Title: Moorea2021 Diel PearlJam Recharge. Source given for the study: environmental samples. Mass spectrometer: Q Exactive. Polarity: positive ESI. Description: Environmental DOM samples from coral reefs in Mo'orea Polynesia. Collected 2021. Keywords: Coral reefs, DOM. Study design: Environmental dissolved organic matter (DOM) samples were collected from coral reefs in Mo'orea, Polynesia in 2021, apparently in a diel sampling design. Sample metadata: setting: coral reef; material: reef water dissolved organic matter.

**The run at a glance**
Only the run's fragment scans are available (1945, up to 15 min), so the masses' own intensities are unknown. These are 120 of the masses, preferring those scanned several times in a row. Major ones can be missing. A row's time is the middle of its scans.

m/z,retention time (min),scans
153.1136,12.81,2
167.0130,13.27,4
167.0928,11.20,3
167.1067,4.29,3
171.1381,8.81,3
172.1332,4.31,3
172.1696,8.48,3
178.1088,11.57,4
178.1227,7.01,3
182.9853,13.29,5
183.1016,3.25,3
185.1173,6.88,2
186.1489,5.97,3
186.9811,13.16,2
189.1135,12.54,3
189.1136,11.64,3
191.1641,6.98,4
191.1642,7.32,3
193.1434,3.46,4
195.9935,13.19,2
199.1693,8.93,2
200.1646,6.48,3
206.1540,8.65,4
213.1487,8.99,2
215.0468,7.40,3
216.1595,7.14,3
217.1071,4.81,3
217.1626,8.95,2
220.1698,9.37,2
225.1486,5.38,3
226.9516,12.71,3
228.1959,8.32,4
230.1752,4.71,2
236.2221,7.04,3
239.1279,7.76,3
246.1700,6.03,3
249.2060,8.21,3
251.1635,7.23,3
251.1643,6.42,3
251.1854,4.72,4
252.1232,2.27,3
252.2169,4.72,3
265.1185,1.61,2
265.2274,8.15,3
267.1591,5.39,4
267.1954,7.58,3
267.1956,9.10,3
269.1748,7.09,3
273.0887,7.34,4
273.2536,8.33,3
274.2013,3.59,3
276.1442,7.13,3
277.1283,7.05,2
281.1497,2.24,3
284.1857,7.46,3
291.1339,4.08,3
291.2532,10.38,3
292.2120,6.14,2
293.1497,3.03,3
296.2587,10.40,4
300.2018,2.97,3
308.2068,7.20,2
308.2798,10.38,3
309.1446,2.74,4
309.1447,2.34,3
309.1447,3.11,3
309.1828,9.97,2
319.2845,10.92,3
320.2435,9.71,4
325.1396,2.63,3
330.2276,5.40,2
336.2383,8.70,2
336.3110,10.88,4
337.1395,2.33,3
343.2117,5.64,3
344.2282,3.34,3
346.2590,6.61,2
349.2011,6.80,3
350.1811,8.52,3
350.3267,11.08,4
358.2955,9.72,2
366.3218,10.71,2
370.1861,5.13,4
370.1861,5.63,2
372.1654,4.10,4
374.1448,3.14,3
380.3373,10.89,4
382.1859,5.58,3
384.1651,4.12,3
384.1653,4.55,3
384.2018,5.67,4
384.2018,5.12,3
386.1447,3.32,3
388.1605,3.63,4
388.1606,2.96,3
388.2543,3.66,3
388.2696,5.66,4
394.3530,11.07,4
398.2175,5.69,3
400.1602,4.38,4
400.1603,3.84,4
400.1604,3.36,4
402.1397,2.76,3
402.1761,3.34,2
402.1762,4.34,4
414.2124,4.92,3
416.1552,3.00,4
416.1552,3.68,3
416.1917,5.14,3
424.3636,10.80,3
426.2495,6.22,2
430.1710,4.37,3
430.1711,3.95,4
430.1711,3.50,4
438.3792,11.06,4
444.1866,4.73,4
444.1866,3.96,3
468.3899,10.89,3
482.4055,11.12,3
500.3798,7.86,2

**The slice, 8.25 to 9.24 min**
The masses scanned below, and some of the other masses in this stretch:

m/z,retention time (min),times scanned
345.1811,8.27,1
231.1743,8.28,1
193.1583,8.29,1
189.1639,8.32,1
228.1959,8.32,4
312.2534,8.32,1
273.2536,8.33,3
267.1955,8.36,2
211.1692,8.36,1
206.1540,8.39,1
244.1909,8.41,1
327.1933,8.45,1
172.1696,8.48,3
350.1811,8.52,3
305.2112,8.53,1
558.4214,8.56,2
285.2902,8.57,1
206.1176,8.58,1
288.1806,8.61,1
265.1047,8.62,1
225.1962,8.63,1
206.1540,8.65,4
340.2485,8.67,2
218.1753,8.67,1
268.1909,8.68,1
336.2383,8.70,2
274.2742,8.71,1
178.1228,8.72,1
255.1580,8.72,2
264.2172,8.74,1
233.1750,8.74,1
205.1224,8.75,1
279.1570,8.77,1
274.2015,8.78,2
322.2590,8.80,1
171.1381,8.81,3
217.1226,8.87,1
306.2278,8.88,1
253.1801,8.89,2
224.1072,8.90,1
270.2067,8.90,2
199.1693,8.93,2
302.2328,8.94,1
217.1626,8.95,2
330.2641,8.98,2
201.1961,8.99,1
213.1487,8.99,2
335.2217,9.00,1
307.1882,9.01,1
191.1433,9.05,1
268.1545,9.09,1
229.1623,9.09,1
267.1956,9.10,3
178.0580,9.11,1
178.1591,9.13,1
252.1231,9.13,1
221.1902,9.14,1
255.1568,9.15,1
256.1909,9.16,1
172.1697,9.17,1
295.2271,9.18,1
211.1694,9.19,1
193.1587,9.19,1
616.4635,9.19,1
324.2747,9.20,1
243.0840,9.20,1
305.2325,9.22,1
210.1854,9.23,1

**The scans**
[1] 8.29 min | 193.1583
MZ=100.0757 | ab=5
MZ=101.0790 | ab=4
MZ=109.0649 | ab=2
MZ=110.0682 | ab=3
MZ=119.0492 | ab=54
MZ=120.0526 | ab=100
Composition C13H21O+; not identified further. Possibly formed in the source. Much of the strong signal is not assigned to this ion.

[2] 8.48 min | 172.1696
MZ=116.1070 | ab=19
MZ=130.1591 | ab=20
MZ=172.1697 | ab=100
Ion C10H22NO+, likely [M+H]+ of C10H21NO; structure open.
Assigned peaks: m/z 172.1697 C10H22NO+ (precursor); m/z 130.1591 C8H20N+ (C2H2O lost); m/z 116.1070 C6H14NO+ (C4H8 lost)
Possible structures for C10H21NO [M+H]+ (probability): N,N-Dibutylacetamide, CCCCN(CCCC)C(C)=O (0.39); something else (0.61)

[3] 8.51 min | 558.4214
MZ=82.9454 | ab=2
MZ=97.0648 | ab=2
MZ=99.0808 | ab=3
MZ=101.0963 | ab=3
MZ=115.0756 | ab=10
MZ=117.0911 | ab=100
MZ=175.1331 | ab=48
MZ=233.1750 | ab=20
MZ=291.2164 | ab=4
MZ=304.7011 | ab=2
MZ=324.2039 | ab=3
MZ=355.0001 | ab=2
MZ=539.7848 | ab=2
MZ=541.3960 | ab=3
[M+NH4]+ of C27H56O10; best candidate, uncertain: PPG (9), CC(O)COC(C)COC(C)COC(C)COC(C)COC(C)COC(C)COC(C)COC(C)CO.
Assigned peaks: m/z 291.2164 C15H31O5+; m/z 233.1750 C12H25O4+; m/z 175.1331 C9H19O3+; m/z 117.0911 C6H13O2+; m/z 115.0756 C6H11O2+
Possible structures for C27H56O10 [M+NH4]+ (probability): PPG (9), CC(O)COC(C)COC(C)COC(C)COC(C)COC(C)COC(C)COC(C)COC(C)CO (0.67); something else (0.33)

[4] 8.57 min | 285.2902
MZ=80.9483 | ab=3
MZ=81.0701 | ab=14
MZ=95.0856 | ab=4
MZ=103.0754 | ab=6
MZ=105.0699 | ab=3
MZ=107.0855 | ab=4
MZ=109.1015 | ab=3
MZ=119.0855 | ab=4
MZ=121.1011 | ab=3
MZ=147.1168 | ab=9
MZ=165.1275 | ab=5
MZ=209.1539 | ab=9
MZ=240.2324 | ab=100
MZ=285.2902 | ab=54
[M+H]+ of C17H36N2O; probably N-[3-(Dimethylamino)propyl]dodecanamide, CCCCCCCCCCCC(=O)NCCCN(C)C or a near isomer.
Assigned peaks: m/z 285.2902 C17H37N2O+ (precursor); m/z 240.2324 C15H30NO+ (C2H7N lost); m/z 147.1168 C11H15+; m/z 119.0855 C9H11+; m/z 107.0855 C8H11+; m/z 95.0856 C7H11+; m/z 81.0701 C6H9+
Possible structures for C17H36N2O [M+H]+ (probability): N-[3-(Dimethylamino)propyl]dodecanamide, CCCCCCCCCCCC(=O)NCCCN(C)C (0.27); something else (0.73)

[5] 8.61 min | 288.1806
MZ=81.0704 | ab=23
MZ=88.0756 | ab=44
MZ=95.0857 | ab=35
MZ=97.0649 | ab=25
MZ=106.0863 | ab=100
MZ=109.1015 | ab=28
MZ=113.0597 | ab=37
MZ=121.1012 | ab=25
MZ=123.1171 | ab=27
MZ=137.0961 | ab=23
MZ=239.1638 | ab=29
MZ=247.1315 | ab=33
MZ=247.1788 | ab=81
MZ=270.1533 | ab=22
Ion C14H26NO5+, likely [M+H]+ of C14H25NO5; structure open.
Assigned peaks: m/z 137.0961 C9H13O+; m/z 123.1171 C9H15+; m/z 121.1012 C9H13+; m/z 113.0597 C6H9O2+; m/z 109.1015 C8H13+; m/z 106.0863 C4H12NO2+; m/z 97.0649 C6H9O+; m/z 95.0857 C7H11+; m/z 88.0756 C4H10NO+; m/z 81.0704 C6H9+
Possible structures for C14H25NO5 [M+H]+ (probability): O=C(CC1(C(=O)O)CCCCCC1)N(CCO)CCO (0.10); COCC(O)CNC(=O)CC1(C(=O)O)CCCCCC1 (0.06); O=C(O)CC1(CC(=O)N(CCO)CCO)CCCCC1 (0.05); something else (0.79)

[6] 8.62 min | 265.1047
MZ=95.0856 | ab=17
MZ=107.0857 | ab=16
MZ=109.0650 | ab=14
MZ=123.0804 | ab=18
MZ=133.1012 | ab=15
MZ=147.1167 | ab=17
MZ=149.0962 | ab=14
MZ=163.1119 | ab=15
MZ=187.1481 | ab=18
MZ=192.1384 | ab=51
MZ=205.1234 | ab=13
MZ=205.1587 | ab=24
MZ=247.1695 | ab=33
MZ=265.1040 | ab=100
Tentative composition C12H18NaO5+. This ion alone may not settle the call.
Assigned peaks: m/z 265.1040 C12H18NaO5+ (precursor); m/z 163.1119 C11H15O+; m/z 149.0962 C10H13O+; m/z 147.1167 C11H15+; m/z 133.1012 C10H13+; m/z 123.0804 C8H11O+; m/z 109.0650 C7H9O+; m/z 107.0857 C8H11+; m/z 95.0856 C7H11+

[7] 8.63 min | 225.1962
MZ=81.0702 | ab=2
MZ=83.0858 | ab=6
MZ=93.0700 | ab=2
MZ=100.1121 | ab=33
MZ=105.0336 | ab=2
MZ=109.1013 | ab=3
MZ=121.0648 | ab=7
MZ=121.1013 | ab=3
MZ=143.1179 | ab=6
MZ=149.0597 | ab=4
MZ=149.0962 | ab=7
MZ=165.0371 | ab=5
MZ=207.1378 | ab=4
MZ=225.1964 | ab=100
[M+H]+ of C13H24N2O; best candidate, uncertain: Dicyclohexylurea, O=C(NC1CCCCC1)NC1CCCCC1.
Assigned peaks: m/z 225.1964 C13H25N2O+ (precursor); m/z 143.1179 C7H15N2O+ (C6H10 lost); m/z 121.1013 C9H13+; m/z 121.0648 C8H9O+; m/z 109.1013 C8H13+; m/z 105.0336 C7H5O+; m/z 100.1121 C6H14N+; m/z 93.0700 C7H9+; m/z 83.0858 C6H11+; m/z 81.0702 C6H9+
Possible structures for C13H24N2O [M+H]+ (probability): Dicyclohexylurea, O=C(NC1CCCCC1)NC1CCCCC1 (0.68); something else (0.32)

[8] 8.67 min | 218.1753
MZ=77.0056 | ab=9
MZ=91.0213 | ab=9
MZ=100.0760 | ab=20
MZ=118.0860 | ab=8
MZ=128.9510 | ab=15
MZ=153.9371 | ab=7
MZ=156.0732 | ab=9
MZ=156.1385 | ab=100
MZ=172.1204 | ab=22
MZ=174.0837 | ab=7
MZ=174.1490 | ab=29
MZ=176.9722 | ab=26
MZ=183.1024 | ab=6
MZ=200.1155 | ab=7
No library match. Ranked ion formulas (unconfirmed): C11H24NO3+, score 0.37. Low-mass fragments fit 174.1490 C9H20NO2+, 156.1385 C9H18NO+, 118.0860 C5H12NO2+, 100.0760 C5H10NO+.

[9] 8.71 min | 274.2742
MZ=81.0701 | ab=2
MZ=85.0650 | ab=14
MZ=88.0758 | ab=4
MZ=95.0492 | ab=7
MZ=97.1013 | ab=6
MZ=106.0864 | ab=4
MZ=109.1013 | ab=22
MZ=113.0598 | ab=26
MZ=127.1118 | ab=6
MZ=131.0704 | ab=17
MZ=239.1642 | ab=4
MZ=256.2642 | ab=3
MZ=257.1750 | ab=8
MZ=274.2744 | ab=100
Composition C16H36NO2+; not identified further.

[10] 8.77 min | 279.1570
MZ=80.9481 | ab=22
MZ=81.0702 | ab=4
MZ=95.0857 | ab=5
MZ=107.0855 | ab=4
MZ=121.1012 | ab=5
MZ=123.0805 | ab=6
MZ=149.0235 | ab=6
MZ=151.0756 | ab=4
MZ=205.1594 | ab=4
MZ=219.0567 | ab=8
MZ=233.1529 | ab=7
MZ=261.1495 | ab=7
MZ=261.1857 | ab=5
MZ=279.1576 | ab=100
Composition C14H24NaO4+; not identified further. This ion alone may not settle the call.

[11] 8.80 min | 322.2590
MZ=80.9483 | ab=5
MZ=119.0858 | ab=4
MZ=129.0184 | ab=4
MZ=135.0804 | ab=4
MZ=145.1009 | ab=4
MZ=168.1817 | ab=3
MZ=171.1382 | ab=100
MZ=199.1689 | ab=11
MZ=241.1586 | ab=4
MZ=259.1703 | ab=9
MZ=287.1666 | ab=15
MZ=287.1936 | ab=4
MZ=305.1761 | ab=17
[M+NH4]+ of C16H32O5; best candidate, uncertain: 2-[2-(2-ethoxyethoxy)ethoxy]ethyl octanoate, CCCCCCCC(=O)OCCOCCOCCOCC. Class: Fatty Acyls.
Assigned peaks: m/z 171.1382 C10H19O2+
Possible structures for C16H32O5 [M+NH4]+ (probability): 2-[2-(2-ethoxyethoxy)ethoxy]ethyl octanoate, CCCCCCCC(=O)OCCOCCOCCOCC (0.60); 2-[2-(2-ethoxyethoxy)ethoxy]ethyl 2-ethylhexanoate, CCCCC(CC)C(=O)OCCOCCOCCOCC (0.07); 2-[2-(2-hydroxyethoxy)ethoxy]ethyl decanoate, CCCCCCCCCC(=O)OCCOCCOCCO (0.04); something else (0.29)

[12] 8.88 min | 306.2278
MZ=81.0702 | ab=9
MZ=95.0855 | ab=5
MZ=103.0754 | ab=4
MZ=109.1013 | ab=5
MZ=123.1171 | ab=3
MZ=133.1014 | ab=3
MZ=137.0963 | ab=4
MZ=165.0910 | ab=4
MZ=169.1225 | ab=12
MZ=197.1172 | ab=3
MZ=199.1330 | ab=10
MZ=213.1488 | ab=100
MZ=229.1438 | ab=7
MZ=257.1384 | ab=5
Tentative composition C15H32NO5+. This ion alone may not settle the call.
Assigned peaks: m/z 229.1438 C12H21O4+; m/z 213.1488 C12H21O3+; m/z 109.1013 C8H13+; m/z 95.0855 C7H11+; m/z 81.0702 C6H9+

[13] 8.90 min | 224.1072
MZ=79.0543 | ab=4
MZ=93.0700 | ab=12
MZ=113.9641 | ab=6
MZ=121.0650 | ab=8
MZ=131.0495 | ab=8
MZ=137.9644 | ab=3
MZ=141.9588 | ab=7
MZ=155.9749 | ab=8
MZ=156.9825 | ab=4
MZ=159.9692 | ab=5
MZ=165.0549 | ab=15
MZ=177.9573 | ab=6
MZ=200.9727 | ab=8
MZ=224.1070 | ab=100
Tentative composition C15H14NO+.

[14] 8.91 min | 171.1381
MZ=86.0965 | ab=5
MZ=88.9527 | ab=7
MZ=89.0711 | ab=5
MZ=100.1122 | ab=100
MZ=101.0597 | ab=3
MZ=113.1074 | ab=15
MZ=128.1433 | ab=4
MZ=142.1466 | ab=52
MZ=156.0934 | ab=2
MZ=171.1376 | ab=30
Ion C10H19O2+, likely [M+H]+ of C10H18O2; structure open. Much of the strong signal is not assigned to this ion.

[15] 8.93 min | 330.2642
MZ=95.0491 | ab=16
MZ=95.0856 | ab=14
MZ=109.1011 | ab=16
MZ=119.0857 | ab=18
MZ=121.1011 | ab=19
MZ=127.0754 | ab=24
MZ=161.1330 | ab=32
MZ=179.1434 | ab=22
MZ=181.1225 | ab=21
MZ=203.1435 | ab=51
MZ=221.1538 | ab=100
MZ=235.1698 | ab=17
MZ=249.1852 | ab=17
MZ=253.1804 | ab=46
Tentative composition C18H36NO4+.
Assigned peaks: m/z 253.1804 C15H25O3+; m/z 249.1852 C16H25O2+; m/z 235.1698 C15H23O2+; m/z 181.1225 C11H17O2+; m/z 179.1434 C12H19O+; m/z 161.1330 C12H17+; m/z 127.0754 C7H11O2+; m/z 121.1011 C9H13+; m/z 119.0857 C9H11+; m/z 109.1011 C8H13+; m/z 95.0856 C7H11+; m/z 95.0491 C6H7O+

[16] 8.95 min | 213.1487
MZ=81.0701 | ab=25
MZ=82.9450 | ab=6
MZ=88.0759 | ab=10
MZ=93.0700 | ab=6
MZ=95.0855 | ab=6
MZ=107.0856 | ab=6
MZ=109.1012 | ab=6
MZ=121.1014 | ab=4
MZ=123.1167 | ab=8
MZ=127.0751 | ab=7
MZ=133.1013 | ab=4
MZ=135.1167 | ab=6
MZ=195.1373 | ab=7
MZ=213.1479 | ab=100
Ion C12H21O3+, likely [M+H]+ of C12H20O3; structure open.
Assigned peaks: m/z 213.1479 C12H21O3+ (precursor); m/z 195.1373 C12H19O2+ (H2O lost); m/z 135.1167 C10H15+ (C2H6O3 lost); m/z 133.1013 C10H13+; m/z 127.0751 C7H11O2+ (C5H10O lost); m/z 123.1167 C9H15+ (C3H6O3 lost); m/z 121.1014 C9H13+ (C3H8O3 lost); m/z 109.1012 C8H13+; m/z 107.0856 C8H11+; m/z 95.0855 C7H11+; m/z 93.0700 C7H9+; m/z 81.0701 C6H9+

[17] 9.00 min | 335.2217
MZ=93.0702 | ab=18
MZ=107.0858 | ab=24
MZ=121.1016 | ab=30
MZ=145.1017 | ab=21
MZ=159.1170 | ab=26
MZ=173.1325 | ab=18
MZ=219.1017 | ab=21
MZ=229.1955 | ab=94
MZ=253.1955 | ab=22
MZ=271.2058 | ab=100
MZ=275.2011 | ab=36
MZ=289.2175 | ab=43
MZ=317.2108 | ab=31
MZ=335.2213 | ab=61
Ion C20H31O4+, likely [M+H]+ of C20H30O4; structure open.
Assigned peaks: m/z 335.2213 C20H31O4+ (precursor); m/z 317.2108 C20H29O3+ (H2O lost); m/z 275.2011 C18H27O2+ (C2H4O2 lost); m/z 271.2058 C19H27O+ (CH2O2 + H2O lost); m/z 253.1955 C19H25+; m/z 229.1955 C17H25+; m/z 219.1017 C13H15O3+; m/z 173.1325 C13H17+; m/z 159.1170 C12H15+; m/z 145.1017 C11H13+; m/z 121.1016 C9H13+; m/z 107.0858 C8H11+; m/z 93.0702 C7H9+

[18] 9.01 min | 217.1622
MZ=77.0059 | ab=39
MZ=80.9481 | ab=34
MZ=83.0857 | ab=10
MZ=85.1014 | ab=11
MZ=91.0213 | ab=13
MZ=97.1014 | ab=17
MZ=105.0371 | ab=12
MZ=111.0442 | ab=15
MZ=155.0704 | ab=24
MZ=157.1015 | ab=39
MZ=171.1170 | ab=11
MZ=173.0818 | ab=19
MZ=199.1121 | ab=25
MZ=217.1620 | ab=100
Tentative composition C12H25OS+. This spectrum alone may not be enough to confirm it.

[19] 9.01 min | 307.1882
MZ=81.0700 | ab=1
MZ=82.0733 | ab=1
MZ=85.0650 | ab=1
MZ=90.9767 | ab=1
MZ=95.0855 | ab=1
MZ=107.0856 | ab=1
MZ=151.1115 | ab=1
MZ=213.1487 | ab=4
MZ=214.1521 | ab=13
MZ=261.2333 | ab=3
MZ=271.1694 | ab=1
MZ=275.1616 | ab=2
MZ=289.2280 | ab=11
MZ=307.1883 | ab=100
Composition C16H28NaO4+; not identified further. This ion alone may not settle the call.

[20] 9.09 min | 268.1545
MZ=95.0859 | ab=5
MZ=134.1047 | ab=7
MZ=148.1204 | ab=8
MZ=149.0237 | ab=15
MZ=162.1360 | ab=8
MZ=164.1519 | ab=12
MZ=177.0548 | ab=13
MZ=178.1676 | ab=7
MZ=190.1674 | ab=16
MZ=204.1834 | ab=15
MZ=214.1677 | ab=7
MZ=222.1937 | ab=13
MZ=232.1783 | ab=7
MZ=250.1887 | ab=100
Ion C14H22NO4+, likely [M+NH4]+ of C14H18O4; structure open. Much of the strong signal is not assigned to this ion.

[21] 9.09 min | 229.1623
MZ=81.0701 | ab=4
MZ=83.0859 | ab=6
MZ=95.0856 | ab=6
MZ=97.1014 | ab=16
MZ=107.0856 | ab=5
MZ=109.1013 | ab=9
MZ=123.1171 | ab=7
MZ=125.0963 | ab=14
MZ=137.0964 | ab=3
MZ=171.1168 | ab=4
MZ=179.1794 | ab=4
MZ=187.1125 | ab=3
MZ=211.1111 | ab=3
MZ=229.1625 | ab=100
Tentative composition C13H25OS+. This spectrum alone may not be enough to confirm it.
Assigned peaks: m/z 229.1625 C13H25OS+ (precursor); m/z 179.1794 C13H23+ (H2OS lost); m/z 137.0964 C9H13O+; m/z 125.0963 C8H13O+; m/z 123.1171 C9H15+; m/z 109.1013 C8H13+; m/z 107.0856 C8H11+; m/z 97.1014 C7H13+; m/z 95.0856 C7H11+; m/z 83.0859 C6H11+; m/z 81.0701 C6H9+

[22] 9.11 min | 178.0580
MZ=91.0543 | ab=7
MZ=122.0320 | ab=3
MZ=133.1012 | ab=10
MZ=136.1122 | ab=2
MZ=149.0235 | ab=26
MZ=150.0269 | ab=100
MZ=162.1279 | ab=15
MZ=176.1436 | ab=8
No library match. Formula: undetermined. Losses from the precursor: C2H4 to 150.0269.

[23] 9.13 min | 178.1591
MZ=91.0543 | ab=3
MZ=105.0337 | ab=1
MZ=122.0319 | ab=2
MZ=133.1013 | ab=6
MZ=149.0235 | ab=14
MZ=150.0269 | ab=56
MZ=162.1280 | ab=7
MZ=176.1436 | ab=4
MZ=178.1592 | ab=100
Composition C12H20N+; not identified further.

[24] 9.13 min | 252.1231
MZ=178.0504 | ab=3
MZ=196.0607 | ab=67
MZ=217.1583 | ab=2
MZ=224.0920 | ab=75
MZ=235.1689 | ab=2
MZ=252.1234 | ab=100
[M+H]+ of C13H17NO4, probably CCOC(=O)c1cc(C(=O)OCC)c(C)nc1C. Class: Pyridines and derivatives.
Assigned peaks: m/z 252.1234 C13H18NO4+ (precursor); m/z 224.0920 C11H14NO4+ (C2H4 lost); m/z 196.0607 C9H10NO4+ (C4H8 lost)
Possible structures for C13H17NO4 [M+H]+ (probability): CCOC(=O)c1cc(C(=O)OCC)c(C)nc1C (0.73); diethyl 2-ethylpyridine-3,5-dicarboxylate, CCOC(=O)c1cnc(CC)c(C(=O)OCC)c1 (0.08); something else (0.19)

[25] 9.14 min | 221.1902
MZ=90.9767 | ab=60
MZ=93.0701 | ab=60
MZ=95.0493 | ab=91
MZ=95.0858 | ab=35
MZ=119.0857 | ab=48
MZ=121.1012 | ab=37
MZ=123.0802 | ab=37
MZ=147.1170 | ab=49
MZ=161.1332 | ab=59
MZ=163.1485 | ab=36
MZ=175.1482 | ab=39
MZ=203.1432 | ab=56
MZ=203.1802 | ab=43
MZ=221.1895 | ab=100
Ion C15H25O+, likely [M+H]+ of C15H24O; structure open.
Assigned peaks: m/z 221.1895 C15H25O+ (precursor); m/z 203.1802 C15H23+ (H2O lost); m/z 175.1482 C13H19+ (C2H6O lost); m/z 163.1485 C12H19+ (C3H6O lost); m/z 161.1332 C12H17+ (C3H8O lost); m/z 147.1170 C11H15+ (C4H10O lost); m/z 123.0802 C8H11O+ (C7H14 lost); m/z 121.1012 C9H13+; m/z 119.0857 C9H11+; m/z 95.0858 C7H11+; m/z 95.0493 C6H7O+; m/z 93.0701 C7H9+

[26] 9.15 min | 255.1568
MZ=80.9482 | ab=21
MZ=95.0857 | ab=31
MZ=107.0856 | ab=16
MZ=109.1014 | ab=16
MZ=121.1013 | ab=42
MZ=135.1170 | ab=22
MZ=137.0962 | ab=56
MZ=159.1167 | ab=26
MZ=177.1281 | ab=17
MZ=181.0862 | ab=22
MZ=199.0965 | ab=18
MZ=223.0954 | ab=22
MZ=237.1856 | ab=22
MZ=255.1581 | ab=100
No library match. Ranked ion formulas (unconfirmed): C12H24NaO4+, score 0.21.

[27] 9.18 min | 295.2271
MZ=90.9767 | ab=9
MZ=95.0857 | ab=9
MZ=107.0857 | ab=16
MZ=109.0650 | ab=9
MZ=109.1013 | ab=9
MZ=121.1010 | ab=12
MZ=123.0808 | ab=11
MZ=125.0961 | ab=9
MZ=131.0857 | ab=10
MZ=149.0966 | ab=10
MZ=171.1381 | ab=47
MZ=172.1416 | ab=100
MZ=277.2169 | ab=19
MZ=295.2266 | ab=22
Composition C18H31O3+; not identified further.
Assigned peaks: m/z 295.2266 C18H31O3+ (precursor); m/z 277.2169 C18H29O2+ (H2O lost); m/z 171.1381 C10H19O2+; m/z 149.0966 C10H13O+; m/z 131.0857 C10H11+; m/z 125.0961 C8H13O+; m/z 123.0808 C8H11O+; m/z 121.1010 C9H13+; m/z 109.1013 C8H13+; m/z 109.0650 C7H9O+; m/z 107.0857 C8H11+; m/z 95.0857 C7H11+

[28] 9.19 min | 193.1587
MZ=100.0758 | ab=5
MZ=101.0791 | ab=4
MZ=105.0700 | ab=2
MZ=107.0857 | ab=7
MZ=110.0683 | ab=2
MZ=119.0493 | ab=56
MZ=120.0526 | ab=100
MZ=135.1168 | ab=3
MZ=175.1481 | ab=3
Composition C13H21O+; not identified further. This ion alone may not settle the call. Much of the strong signal is not assigned to this ion.

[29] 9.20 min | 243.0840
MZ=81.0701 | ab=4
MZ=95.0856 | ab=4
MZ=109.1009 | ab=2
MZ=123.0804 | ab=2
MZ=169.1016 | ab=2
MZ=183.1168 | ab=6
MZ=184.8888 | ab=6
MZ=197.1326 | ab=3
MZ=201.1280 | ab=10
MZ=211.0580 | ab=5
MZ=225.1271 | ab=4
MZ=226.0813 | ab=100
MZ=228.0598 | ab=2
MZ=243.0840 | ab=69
Ion C15H15OS+, likely [M+H]+ of C15H14OS; structure open.
Assigned peaks: m/z 243.0840 C15H15OS+ (precursor); m/z 226.0813 C15H14S+•; m/z 211.0580 C14H11S+ (CH4O lost); m/z 183.1168 C14H15+ (COS lost); m/z 95.0856 C7H11+; m/z 81.0701 C6H9+
Possible structures for C15H14OS [M+H]+ (probability): 9,9-dimethylthioxanthene 10-oxide, CC1(C)c2ccccc2S(=O)c2ccccc21 (0.10); 2,7-dimethyl-9H-thioxanthene 10-oxide, Cc1ccc2c(c1)Cc1cc(C)ccc1S2=O (0.07); 2-ethyl-8-methyldibenzothiophene 5-oxide, CCc1ccc2c(c1)-c1cc(C)ccc1S2=O (0.04); 1,2-dimethyl-9H-thioxanthene 10-oxide, Cc1ccc2c(c1C)Cc1ccccc1S2=O (0.04); something else (0.75)

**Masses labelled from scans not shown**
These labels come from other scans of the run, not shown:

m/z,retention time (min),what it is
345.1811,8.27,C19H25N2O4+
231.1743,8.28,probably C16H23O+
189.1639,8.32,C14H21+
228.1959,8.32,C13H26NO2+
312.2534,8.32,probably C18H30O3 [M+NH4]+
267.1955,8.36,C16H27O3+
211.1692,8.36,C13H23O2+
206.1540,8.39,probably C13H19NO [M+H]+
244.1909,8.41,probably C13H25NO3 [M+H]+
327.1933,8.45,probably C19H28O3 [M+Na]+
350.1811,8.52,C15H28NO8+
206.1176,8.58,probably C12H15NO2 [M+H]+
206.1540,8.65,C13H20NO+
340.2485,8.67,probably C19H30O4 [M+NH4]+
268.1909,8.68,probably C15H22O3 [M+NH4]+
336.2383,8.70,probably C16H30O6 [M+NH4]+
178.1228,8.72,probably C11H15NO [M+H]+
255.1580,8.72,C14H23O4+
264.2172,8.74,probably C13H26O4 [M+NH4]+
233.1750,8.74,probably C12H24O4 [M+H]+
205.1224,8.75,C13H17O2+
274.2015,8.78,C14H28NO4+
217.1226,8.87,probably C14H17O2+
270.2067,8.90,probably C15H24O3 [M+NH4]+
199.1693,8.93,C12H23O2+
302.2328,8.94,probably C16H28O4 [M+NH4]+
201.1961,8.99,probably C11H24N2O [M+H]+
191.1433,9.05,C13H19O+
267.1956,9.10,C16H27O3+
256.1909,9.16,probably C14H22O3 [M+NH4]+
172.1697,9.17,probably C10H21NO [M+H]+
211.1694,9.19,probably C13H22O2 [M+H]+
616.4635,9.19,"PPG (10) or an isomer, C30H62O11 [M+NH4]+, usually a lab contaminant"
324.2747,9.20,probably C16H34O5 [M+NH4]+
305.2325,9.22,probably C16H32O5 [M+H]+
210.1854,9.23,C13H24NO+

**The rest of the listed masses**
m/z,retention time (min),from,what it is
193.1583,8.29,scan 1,probably C13H21O+ (the spectrum may be mixed)
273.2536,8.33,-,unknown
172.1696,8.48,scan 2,probably C10H21NO [M+H]+
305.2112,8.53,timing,probably [M+H]+ of the molecule that gives 327.1933 (C19H28O3)
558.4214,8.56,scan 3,"tentatively PPG (9), C27H56O10 [M+NH4]+, usually a lab contaminant"
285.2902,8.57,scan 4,"likely N-[3-(Dimethylamino)propyl]dodecanamide or an isomer, C17H36N2O [M+H]+, usually a lab contaminant"
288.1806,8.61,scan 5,probably C14H25NO5 [M+H]+
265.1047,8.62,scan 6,tentatively C12H18NaO5+
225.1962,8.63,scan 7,"tentatively Dicyclohexylurea, C13H24N2O [M+H]+, usually a lab contaminant"
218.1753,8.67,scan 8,unknown
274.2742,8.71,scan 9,probably C16H36NO2+
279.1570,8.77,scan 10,probably C14H24NaO4+
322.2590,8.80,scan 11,"tentatively 2-[2-(2-ethoxyethoxy)ethoxy]ethyl octanoate, C16H32O5 [M+NH4]+, usually a lab contaminant"
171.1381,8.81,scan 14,probably C10H18O2 [M+H]+ (the spectrum may be mixed)
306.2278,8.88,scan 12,tentatively C15H32NO5+
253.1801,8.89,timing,probably [M+H]+ of the molecule that gives 270.2067 (C15H24O3)
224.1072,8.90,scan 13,tentatively C15H14NO+
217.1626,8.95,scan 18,tentatively C12H25OS+
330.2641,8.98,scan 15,tentatively C18H36NO4+
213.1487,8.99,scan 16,probably C12H20O3 [M+H]+
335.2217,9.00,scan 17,probably C20H30O4 [M+H]+
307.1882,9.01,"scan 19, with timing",probably [M+Na]+ of the molecule that gives 302.2328 (C16H28O4)
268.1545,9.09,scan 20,probably C14H18O4 [M+NH4]+ (the spectrum may be mixed)
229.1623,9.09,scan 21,tentatively C13H25OS+
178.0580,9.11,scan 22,unknown
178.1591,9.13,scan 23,probably C12H20N+
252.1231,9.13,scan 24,"likely CCOC(=O)c1cc(C(=O)OCC)c(C)nc1C, C13H17NO4 [M+H]+"
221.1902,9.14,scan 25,probably C15H24O [M+H]+
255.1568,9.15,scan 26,unknown
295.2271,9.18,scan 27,C18H31O3+
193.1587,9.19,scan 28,probably C13H21O+ (the spectrum may be mixed)
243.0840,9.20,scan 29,probably C15H14OS [M+H]+

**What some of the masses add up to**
- At 8.45 min, 2 masses probably come from one molecule, C19H28O3: 327.1933 [M+Na]+ and 305.2112 [M+H]+.
- At 8.90 min, 2 masses probably come from one molecule, C15H24O3: 270.2067 [M+NH4]+ and 253.1801 [M+H]+.
- At 8.94 min, 2 masses probably come from one molecule, C16H28O4: 302.2328 [M+NH4]+ and 307.1882 [M+Na]+.